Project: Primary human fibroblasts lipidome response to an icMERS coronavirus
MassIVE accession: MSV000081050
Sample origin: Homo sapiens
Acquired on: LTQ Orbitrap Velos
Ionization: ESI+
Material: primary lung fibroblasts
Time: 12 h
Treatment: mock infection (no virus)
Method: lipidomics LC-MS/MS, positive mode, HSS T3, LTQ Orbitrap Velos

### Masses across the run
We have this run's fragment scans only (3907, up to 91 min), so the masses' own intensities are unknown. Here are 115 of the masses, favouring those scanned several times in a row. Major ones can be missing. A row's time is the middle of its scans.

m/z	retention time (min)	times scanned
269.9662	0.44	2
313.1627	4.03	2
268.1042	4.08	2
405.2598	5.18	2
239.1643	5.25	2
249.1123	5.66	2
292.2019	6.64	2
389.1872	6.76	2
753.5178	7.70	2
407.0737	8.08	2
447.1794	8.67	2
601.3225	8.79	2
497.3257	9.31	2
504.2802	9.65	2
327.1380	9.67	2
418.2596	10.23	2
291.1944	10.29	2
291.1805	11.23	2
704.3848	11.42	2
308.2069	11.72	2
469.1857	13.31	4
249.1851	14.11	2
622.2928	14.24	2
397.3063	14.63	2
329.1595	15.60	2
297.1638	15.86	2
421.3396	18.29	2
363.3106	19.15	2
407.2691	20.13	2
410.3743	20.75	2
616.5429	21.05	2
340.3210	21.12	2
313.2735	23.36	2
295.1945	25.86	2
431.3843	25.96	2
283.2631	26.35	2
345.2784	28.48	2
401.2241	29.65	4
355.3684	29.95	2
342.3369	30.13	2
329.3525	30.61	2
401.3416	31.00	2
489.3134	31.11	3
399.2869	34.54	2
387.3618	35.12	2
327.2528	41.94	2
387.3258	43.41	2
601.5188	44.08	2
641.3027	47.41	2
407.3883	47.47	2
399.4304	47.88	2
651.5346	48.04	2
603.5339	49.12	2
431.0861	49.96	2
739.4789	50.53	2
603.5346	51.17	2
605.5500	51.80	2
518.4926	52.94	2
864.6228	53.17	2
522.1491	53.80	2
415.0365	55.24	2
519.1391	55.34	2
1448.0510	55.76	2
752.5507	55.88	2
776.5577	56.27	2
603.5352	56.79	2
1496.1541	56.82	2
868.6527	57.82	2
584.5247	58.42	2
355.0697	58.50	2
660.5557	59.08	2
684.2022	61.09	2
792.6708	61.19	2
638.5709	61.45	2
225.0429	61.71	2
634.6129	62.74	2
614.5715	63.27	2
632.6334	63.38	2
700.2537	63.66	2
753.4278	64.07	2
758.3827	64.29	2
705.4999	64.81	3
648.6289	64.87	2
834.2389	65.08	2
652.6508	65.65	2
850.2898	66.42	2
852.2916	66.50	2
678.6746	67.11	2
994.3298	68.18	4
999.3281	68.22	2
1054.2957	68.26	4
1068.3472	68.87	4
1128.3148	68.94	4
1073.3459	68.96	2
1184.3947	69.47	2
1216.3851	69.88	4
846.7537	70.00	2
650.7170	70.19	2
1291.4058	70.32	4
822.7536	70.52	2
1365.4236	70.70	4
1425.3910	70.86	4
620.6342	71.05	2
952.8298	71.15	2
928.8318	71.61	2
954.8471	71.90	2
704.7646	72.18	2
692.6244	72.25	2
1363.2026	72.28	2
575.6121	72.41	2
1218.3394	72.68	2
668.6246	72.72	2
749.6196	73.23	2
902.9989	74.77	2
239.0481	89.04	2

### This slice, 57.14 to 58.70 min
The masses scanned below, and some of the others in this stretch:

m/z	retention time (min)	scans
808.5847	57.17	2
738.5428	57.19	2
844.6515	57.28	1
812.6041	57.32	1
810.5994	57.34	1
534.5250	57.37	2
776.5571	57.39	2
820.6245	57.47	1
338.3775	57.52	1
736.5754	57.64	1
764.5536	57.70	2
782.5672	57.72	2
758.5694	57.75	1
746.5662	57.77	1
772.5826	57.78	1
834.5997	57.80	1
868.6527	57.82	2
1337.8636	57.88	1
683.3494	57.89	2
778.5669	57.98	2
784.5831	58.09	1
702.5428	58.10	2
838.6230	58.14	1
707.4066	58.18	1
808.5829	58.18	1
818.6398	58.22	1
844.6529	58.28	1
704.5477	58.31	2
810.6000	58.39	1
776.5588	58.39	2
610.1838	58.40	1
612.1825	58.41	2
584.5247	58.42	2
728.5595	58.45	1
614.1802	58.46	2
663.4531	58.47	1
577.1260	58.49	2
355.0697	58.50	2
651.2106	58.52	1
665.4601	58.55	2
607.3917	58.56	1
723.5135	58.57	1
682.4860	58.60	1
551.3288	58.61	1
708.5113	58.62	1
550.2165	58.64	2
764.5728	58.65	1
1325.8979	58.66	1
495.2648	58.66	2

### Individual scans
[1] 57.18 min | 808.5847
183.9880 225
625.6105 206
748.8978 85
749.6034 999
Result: Tentative composition C46H83NO8P+. Some main peaks are unassigned, so the spectrum may be mixed.

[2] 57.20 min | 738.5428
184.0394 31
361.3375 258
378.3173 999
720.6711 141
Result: The ion is C42H77NO7P+. A better scan would help confirm this. Confidence 0.98.
Assigned peaks: 378.3173 = C27H40N+

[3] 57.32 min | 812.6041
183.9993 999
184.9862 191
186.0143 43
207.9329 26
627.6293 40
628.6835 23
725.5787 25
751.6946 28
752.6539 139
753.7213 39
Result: Tentative composition C46H85NO8P+. The selected precursor is its M+2 isotope peak.

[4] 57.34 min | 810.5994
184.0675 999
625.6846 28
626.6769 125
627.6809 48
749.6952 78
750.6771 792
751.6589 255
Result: The ion is C46H85NO8P+. Some main peaks are unassigned, so the spectrum may be mixed.

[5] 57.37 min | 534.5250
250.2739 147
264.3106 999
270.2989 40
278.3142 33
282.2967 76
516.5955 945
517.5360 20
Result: The ion is C35H68NO2+. A better scan would help confirm this. Some main peaks are unassigned, so the spectrum may be mixed.

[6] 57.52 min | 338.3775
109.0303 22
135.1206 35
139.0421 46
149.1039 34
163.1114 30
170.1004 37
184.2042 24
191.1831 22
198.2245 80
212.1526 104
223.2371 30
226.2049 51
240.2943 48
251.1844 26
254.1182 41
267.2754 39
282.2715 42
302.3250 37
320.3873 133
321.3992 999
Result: Tentative composition C23H48N+. A better scan would help confirm this.

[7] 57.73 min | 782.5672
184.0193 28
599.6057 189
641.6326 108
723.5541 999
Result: Tentative composition C44H81NO8P+. Confidence 0.67.
Assigned peaks: 723.5541 = C42H78NO6P+•

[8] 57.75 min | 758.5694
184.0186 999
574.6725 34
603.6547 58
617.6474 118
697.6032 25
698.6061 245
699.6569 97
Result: The ion is C42H81NO8P+. A better scan would help confirm this. Some main peaks are unassigned, so the spectrum may be mixed.

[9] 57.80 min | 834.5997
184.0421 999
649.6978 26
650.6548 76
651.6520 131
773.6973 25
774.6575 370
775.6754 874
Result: Tentative composition C48H85NO8P+. Some main peaks are unassigned, so the spectrum may be mixed.

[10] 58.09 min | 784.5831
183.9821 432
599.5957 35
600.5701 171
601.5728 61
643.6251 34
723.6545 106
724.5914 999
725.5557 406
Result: Tentative composition C44H83NO8P+. A better scan would help confirm this.

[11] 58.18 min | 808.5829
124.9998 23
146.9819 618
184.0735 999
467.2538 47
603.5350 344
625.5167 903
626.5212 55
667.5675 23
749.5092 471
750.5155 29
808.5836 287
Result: Tentative composition C44H84NNaO8P+. A better scan would help confirm this. Confidence 0.66.
Assigned peaks: 808.5836 = precursor | 749.5092 = C41H75NaO8P+ | 467.2538 = C23H41NaO6P+ | 146.9819 = C2H5NaO4P+

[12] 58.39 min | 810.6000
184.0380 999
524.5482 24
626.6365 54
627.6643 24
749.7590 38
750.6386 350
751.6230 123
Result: Tentative composition C46H85NO8P+.

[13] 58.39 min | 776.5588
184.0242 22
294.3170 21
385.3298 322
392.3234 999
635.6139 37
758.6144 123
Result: The ion is C45H79NO7P+. A better scan would help confirm this.

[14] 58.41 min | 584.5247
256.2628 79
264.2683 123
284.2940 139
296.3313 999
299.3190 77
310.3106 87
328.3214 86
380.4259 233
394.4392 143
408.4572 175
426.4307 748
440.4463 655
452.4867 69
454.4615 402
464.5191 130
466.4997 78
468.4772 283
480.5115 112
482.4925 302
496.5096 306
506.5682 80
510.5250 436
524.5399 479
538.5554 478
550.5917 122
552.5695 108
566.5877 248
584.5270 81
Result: The ion is C35H70NO5+. Confidence 0.99.
Assigned peaks: 584.5270 = precursor | 510.5250 = C33H68NO2+ | 496.5096 = C32H66NO2+ | 482.4925 = C31H64NO2+ | 480.5115 = C32H66NO+ | 468.4772 = C30H62NO2+ | 466.4997 = C31H64NO+ | 464.5191 = C32H66N+ | 454.4615 = C29H60NO2+ | 440.4463 = C28H58NO2+ | 426.4307 = C27H56NO2+ | 408.4572 = C28H58N+ | 394.4392 = C27H56N+ | 380.4259 = C26H54N+ | 328.3214 = C20H42NO2+ | 310.3106 = C20H40NO+ | 296.3313 = C20H42N+ | 284.2940 = C18H38NO+ | 264.2683 = C18H34N+ | 256.2628 = C16H34NO+

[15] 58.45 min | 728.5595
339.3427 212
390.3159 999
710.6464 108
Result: Likely formula C41H78NO7P ([M+H]+, ion C41H79NO7P+). A better scan would help confirm this. Confidence 0.90.
Assigned peaks: 390.3159 = C28H40N+

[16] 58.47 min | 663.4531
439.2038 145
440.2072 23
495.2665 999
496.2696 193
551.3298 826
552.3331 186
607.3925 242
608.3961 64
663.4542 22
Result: Tentatively Tris(2,4-di-tert-butylphenyl)phosphate, CC(C)(C)c1ccc(OP(=O)(Oc2ccc(C(C)(C)C)cc2C(C)(C)C)Oc2ccc(C(C)(C)C)cc2C(C)(C)C)c(C(C)(C)C)c1 (C42H63O4P, [M+H]+). Confidence 0.64.
Assigned peaks: 663.4542 = precursor | 607.3925 = C38H56O4P+ | 551.3298 = C34H48O4P+ | 495.2665 = C30H40O4P+ | 439.2038 = C26H32O4P+
Chance of each structure for C42H63O4P [M+H]+: Tris(2,4-di-tert-butylphenyl)phosphate, CC(C)(C)c1ccc(OP(=O)(Oc2ccc(C(C)(C)C)cc2C(C)(C)C)Oc2ccc(C(C)(C)C)cc2C(C)(C)C)c(C(C)(C)C)c1: 0.64 | none of these: 0.36

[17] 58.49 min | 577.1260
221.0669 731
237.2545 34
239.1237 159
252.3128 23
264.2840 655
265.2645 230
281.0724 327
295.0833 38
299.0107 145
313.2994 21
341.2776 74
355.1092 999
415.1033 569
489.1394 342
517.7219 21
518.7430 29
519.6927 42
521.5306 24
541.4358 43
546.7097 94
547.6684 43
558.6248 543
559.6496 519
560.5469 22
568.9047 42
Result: Likely siloxane background ion. A better scan would help confirm this. Confidence 0.93.

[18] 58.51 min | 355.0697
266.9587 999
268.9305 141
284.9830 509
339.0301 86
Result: Likely inorganic or metal-containing ion. Confidence 0.65.

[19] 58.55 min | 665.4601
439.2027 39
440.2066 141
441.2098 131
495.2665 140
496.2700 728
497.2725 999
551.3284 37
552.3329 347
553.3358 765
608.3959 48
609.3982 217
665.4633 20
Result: Tentative composition C42H64O4P+. The selected precursor is its M+2 isotope peak.

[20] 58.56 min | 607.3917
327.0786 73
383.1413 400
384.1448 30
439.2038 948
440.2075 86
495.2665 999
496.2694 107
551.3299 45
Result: Likely formula C38H55O4P ([M+H]+, ion C38H56O4P+). Confidence 0.86.
Assigned peaks: 551.3299 = C34H48O4P+ | 495.2665 = C30H40O4P+ | 439.2038 = C26H32O4P+ | 383.1413 = C22H24O4P+ | 327.0786 = C18H16O4P+
Chance of each structure for C38H55O4P [M+H]+: CC(C)(C)c1ccc(OP(=O)(Oc2ccc(C(C)(C)C)cc2C(C)(C)C)Oc2ccc(C(C)(C)C)cc2C(C)(C)C)cc1 (in silico): 0.16 | (2-tert-butylphenyl) bis(2,4-ditert-butylphenyl) phosphate, CC(C)(C)c1ccc(OP(=O)(Oc2ccccc2C(C)(C)C)Oc2ccc(C(C)(C)C)cc2C(C)(C)C)c(C(C)(C)C)c1: 0.04 | none of these: 0.80

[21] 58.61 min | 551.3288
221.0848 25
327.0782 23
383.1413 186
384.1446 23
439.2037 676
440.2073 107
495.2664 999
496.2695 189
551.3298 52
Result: Likely formula C34H47O4P ([M+H]+, ion C34H48O4P+). Confidence 0.74.
Assigned peaks: 551.3298 = precursor | 495.2664 = C30H40O4P+ | 439.2037 = C26H32O4P+ | 383.1413 = C22H24O4P+
Chance of each structure for C34H47O4P [M+H]+: bis(2,4-ditert-butylphenyl) phenyl phosphate, CC(C)(C)c1ccc(OP(=O)(Oc2ccccc2)Oc2ccc(C(C)(C)C)cc2C(C)(C)C)c(C(C)(C)C)c1: 0.19 | CC(C)(C)c1ccc(OP(=O)(Oc2ccc(C(C)(C)C)cc2)Oc2ccc(C(C)(C)C)cc2C(C)(C)C)cc1 (in silico): 0.03 | none of these: 0.78

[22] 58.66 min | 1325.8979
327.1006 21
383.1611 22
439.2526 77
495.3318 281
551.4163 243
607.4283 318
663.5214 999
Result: The ion is C84H127O8P2+. Another ion of the same compound would help confirm this. Some main peaks are unassigned, so the spectrum may be mixed.

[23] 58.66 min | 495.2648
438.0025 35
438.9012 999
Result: The ion is C30H40O4P+. A better scan would help confirm this.

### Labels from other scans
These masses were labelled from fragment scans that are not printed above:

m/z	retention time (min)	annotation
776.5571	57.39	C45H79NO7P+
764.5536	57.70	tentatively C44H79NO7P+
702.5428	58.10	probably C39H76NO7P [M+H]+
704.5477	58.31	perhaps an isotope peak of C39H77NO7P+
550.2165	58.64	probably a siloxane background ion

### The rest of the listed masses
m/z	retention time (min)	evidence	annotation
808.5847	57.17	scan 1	tentatively C46H83NO8P+ (the spectrum may be mixed)
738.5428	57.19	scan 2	probably C42H77NO7P+
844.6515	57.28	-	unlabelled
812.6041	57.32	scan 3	perhaps an isotope peak of C46H85NO8P+
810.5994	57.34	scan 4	probably C46H85NO8P+ (the spectrum may be mixed)
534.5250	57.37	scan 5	probably C35H68NO2+ (the spectrum may be mixed)
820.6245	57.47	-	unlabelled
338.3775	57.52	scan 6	tentatively C23H48N+
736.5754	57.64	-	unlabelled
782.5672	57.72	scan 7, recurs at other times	tentatively C44H81NO8P+ (perhaps background, or a peak's tail)
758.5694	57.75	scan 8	probably C42H81NO8P+ (the spectrum may be mixed)
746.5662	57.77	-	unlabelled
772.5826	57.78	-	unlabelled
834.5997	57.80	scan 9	tentatively C48H85NO8P+ (the spectrum may be mixed)
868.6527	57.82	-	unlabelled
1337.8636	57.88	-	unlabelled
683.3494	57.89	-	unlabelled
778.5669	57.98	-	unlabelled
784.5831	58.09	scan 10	tentatively C44H83NO8P+
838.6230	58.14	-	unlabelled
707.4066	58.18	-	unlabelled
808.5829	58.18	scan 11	tentatively C44H84NNaO8P+
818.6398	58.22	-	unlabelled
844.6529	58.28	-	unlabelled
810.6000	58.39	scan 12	tentatively C46H85NO8P+
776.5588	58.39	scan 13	probably C45H79NO7P+
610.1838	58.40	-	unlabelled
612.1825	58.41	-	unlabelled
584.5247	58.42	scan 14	C35H70NO5+
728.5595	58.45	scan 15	probably C41H78NO7P [M+H]+
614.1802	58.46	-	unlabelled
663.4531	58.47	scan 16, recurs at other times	tentatively Tris(2,4-di-tert-butylphenyl)phosphate, C42H63O4P [M+H]+, usually a lab contaminant (perhaps background, or a peak's tail)
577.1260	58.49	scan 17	probably a siloxane background ion
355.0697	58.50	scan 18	probably an inorganic or metal-containing ion
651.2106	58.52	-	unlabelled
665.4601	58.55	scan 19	perhaps an isotope peak of C42H64O4P+
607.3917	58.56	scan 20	probably C38H55O4P [M+H]+
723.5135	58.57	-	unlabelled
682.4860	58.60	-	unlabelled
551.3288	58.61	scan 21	probably C34H47O4P [M+H]+
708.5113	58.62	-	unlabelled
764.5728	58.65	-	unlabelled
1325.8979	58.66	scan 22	probably C84H127O8P2+ (the spectrum may be mixed)
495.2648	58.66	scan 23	probably C30H40O4P+